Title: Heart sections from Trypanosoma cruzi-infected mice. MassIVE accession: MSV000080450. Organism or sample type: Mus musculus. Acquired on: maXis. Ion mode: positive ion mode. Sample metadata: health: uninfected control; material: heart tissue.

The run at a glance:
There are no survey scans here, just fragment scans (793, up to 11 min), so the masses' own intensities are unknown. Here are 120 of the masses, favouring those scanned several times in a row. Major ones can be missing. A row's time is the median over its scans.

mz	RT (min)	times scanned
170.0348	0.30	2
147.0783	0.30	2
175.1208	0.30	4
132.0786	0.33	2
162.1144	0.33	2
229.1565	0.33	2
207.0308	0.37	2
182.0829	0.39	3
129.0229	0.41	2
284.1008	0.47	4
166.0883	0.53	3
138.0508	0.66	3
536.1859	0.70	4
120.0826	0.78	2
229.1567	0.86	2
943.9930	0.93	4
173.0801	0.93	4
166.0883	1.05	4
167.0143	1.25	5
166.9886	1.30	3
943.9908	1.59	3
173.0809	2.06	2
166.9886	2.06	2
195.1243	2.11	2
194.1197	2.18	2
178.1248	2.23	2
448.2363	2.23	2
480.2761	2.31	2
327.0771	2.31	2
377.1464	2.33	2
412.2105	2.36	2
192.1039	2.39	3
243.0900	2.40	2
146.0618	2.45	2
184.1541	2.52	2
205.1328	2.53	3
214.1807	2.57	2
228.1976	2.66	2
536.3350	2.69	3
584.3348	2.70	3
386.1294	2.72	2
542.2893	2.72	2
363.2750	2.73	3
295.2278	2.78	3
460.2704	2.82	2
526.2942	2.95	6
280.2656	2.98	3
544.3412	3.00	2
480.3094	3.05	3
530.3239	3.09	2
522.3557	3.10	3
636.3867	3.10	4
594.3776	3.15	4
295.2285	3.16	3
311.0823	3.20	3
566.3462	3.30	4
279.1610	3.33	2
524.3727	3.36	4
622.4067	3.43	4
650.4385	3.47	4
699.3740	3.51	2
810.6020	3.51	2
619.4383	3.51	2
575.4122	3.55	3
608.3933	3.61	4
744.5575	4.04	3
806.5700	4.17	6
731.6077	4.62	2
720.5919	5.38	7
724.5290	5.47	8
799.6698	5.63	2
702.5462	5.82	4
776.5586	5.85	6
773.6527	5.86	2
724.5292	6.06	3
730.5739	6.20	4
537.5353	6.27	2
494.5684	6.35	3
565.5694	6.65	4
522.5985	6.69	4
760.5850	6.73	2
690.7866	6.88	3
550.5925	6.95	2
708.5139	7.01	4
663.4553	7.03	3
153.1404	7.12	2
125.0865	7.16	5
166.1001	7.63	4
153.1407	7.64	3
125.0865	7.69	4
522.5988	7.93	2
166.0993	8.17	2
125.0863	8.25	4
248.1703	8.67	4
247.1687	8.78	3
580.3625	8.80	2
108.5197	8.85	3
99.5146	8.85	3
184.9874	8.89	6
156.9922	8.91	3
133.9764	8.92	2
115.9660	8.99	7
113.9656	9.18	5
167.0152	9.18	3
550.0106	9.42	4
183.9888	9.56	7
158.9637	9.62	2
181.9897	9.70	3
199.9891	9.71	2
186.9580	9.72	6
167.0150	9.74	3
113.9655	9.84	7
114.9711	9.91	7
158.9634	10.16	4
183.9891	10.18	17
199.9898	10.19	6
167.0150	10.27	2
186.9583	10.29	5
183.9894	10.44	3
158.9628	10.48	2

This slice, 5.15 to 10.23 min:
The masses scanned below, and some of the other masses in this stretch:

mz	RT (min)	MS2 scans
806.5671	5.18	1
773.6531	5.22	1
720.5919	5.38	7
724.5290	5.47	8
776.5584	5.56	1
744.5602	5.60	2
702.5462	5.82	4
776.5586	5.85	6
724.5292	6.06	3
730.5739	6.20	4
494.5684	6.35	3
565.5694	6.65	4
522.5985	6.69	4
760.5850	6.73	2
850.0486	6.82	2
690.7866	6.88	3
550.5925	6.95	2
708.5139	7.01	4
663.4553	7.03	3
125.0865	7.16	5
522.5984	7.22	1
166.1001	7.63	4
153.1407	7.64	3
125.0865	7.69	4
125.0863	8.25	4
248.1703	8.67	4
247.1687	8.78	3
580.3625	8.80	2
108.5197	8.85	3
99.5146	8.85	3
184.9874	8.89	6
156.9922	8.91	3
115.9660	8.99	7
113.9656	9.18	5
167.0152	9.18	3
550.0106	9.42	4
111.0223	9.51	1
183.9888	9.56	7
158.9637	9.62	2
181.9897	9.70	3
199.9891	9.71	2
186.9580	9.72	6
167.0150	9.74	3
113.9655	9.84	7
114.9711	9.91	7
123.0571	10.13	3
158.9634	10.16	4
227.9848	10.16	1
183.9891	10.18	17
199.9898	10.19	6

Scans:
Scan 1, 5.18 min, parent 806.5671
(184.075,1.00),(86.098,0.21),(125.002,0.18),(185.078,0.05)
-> PC 38:6, C46H80NO8P, [M+H]+; phosphatidylcholine by its class-specific fragments. Sum composition; the individual chains are not resolved.
Assigned peaks: 184.075 C12H10NO+

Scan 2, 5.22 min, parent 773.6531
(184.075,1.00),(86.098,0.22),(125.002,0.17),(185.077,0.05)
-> sphingomyelin; SM 39:1;O2; C44H89N2O6P; [M+H]+. Only the total of carbons and double bonds is known.

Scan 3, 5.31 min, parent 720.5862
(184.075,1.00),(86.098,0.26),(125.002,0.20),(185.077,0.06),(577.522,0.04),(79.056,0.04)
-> [M+H]+ of PC O-32:0, C40H82NO7P (rule-based lipid annotation). Sum composition; the individual chains are not resolved.
Assigned peaks: 184.075 C12H10NO+

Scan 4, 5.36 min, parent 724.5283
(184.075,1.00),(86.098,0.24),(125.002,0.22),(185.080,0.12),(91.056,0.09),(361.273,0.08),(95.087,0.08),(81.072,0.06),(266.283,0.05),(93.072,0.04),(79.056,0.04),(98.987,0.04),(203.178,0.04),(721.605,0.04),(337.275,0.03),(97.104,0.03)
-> Composition C41H75NO7P+; not identified further. Likely class: Glycerophospholipids.
Assigned peaks: 361.273 C23H37O3+; 266.283 C18H36N+; 184.075 C12H10NO+; 86.098 C5H12N+

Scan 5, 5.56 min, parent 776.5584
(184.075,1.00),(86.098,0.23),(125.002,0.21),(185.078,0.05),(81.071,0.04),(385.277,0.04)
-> Composition C45H79NO7P+; not identified further. Likely class: Glycerophospholipids.
Assigned peaks: 184.075 C12H10NO+

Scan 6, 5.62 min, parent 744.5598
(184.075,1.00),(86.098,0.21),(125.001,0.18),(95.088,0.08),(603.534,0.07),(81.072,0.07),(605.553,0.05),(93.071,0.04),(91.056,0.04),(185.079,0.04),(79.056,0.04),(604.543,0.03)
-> Composition C41H79NO8P+; not identified further. Likely class: Glycerophospholipids. A better scan would help confirm this.
Assigned peaks: 605.553 C39H73O4+; 603.534 C39H71O4+; 184.075 C12H10NO+

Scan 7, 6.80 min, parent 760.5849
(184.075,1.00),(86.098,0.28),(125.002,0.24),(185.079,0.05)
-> Lipid: PC 34:1 (C42H82NO8P, [M+H]+).
Assigned peaks: 184.075 C12H10NO+

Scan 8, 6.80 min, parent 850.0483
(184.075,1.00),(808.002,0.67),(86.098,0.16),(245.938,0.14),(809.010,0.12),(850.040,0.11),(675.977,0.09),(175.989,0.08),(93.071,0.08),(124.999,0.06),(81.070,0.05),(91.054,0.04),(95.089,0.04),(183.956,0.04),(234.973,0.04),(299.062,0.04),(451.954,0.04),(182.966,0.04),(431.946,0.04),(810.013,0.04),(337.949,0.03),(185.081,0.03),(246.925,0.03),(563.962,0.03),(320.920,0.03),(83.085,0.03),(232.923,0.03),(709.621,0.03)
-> Neutral losses: C3H6 to 808.002. Fragments with one fitting formula: 93.071 C7H9+, 81.070 C6H9+.

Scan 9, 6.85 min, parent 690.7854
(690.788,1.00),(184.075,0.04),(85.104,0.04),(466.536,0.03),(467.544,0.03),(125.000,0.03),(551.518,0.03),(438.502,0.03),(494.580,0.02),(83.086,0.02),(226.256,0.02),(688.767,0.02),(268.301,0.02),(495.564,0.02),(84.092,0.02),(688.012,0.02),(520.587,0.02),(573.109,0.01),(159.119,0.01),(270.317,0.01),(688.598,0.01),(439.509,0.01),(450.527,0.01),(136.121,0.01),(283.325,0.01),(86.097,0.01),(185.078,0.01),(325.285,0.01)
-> Fragments with one fitting formula: 86.097 C5H12N+, 83.086 C6H11+.

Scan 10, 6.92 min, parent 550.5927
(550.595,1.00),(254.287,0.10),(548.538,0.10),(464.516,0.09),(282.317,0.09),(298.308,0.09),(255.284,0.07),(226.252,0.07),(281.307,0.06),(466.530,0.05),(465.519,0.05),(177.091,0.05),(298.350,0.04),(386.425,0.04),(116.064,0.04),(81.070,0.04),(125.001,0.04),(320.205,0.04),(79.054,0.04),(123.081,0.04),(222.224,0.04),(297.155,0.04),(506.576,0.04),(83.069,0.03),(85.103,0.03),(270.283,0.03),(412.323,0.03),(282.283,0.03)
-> Best ion formula, uncertain: C37H76NO+. A better scan would help confirm this.

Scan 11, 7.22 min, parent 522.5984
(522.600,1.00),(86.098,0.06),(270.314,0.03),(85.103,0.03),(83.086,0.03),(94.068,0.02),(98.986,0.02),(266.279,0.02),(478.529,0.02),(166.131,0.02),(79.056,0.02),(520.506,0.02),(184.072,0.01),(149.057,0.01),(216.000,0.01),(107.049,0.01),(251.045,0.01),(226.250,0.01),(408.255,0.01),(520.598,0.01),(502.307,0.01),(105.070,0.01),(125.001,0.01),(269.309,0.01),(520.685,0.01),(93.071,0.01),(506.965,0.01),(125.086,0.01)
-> Best ion formula, uncertain: C36H76N+.

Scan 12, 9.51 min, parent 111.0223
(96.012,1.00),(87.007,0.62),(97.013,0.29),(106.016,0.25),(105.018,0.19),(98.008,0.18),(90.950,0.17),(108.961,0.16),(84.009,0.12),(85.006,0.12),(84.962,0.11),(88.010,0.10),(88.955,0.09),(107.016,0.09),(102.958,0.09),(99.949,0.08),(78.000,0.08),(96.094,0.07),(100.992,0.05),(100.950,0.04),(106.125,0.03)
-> No annotation.

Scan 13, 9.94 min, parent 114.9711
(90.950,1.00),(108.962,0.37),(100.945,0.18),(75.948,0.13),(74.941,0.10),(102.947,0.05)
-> Likely inorganic or metal-containing ion. A better scan would help confirm this.

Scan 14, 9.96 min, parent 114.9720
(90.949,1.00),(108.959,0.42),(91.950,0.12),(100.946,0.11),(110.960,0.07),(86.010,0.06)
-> Likely inorganic or metal-containing ion.

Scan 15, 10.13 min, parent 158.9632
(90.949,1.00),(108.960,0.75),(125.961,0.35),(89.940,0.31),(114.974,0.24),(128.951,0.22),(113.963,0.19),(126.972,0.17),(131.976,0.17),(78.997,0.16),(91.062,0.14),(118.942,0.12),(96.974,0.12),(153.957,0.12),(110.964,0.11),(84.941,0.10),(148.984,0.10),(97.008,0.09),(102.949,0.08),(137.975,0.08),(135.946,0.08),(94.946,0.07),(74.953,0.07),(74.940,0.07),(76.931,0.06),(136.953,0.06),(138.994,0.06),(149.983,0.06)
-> Likely salt cluster ion.

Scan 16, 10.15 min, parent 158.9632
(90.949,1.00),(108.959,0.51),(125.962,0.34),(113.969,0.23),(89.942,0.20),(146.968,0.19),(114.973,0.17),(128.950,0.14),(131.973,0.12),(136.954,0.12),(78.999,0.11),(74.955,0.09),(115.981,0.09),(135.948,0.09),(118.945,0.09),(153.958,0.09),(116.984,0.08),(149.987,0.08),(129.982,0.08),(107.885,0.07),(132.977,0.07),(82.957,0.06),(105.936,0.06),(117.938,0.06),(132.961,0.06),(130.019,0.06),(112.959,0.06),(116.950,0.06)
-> Likely salt cluster ion.

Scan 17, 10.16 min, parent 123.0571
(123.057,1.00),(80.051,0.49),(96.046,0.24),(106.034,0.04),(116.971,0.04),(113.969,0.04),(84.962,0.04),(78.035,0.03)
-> Neutral losses: HCN to 96.046, HNCO to 80.051.

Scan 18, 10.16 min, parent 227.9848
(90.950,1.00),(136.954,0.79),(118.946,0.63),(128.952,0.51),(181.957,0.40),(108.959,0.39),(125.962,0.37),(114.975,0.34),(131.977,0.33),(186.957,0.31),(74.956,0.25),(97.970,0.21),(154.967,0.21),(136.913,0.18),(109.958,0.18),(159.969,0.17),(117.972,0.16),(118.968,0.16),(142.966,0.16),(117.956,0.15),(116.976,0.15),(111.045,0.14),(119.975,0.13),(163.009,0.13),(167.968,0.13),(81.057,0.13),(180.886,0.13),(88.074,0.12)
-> Likely inorganic or metal-containing ion.

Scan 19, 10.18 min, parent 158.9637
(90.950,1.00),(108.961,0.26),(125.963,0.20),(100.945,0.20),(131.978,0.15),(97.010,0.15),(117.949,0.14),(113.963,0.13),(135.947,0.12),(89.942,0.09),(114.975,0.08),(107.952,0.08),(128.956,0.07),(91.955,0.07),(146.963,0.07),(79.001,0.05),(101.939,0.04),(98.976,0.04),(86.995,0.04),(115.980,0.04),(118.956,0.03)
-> Likely salt cluster ion.

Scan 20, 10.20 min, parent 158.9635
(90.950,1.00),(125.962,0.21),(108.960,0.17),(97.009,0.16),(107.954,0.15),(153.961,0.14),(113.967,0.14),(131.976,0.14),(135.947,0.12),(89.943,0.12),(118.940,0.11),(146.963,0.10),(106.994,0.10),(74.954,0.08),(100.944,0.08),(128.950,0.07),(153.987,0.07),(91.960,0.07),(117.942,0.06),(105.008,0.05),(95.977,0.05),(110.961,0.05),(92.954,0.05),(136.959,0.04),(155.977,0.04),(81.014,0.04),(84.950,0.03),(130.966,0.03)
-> Likely salt cluster ion.

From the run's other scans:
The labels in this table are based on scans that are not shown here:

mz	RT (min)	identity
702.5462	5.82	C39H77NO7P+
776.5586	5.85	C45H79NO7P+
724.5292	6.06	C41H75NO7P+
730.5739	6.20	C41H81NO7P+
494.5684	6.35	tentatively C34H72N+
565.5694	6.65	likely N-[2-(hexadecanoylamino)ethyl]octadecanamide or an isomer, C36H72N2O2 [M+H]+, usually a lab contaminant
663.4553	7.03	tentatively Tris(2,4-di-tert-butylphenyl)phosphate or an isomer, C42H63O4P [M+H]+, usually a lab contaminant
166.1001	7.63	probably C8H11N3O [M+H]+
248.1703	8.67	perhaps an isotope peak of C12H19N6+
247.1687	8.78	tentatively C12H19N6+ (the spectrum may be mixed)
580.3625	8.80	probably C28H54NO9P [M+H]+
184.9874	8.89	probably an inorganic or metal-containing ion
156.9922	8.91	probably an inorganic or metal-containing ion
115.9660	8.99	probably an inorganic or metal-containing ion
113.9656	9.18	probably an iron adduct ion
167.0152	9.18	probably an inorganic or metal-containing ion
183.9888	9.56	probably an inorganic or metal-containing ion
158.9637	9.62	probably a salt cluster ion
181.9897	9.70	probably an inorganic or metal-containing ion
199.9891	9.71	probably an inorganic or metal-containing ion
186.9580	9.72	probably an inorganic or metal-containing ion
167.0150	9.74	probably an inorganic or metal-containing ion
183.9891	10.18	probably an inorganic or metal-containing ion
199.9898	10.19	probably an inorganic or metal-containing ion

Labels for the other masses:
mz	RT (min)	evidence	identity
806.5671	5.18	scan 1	PC 38:6, C46H80NO8P [M+H]+
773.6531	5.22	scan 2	SM 39:1;O2, C44H89N2O6P [M+H]+
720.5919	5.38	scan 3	PC O-32:0, C40H82NO7P [M+H]+
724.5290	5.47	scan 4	C41H75NO7P+
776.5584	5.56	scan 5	C45H79NO7P+
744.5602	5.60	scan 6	probably C41H79NO8P+
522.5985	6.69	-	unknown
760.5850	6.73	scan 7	PC 34:1, C42H82NO8P [M+H]+
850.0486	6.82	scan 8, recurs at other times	unknown (perhaps background, or a peak's tail)
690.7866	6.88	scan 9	unknown
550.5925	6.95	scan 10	tentatively C37H76NO+
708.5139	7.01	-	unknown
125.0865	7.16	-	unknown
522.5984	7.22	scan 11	tentatively C36H76N+
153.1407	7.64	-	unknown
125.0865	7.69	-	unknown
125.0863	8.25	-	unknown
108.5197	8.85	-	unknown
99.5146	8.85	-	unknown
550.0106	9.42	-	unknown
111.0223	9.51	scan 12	unknown
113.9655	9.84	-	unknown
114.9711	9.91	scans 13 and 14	probably an inorganic or metal-containing ion
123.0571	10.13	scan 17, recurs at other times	unknown (perhaps background, or a peak's tail)
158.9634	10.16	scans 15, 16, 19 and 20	probably a salt cluster ion
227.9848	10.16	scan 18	probably an inorganic or metal-containing ion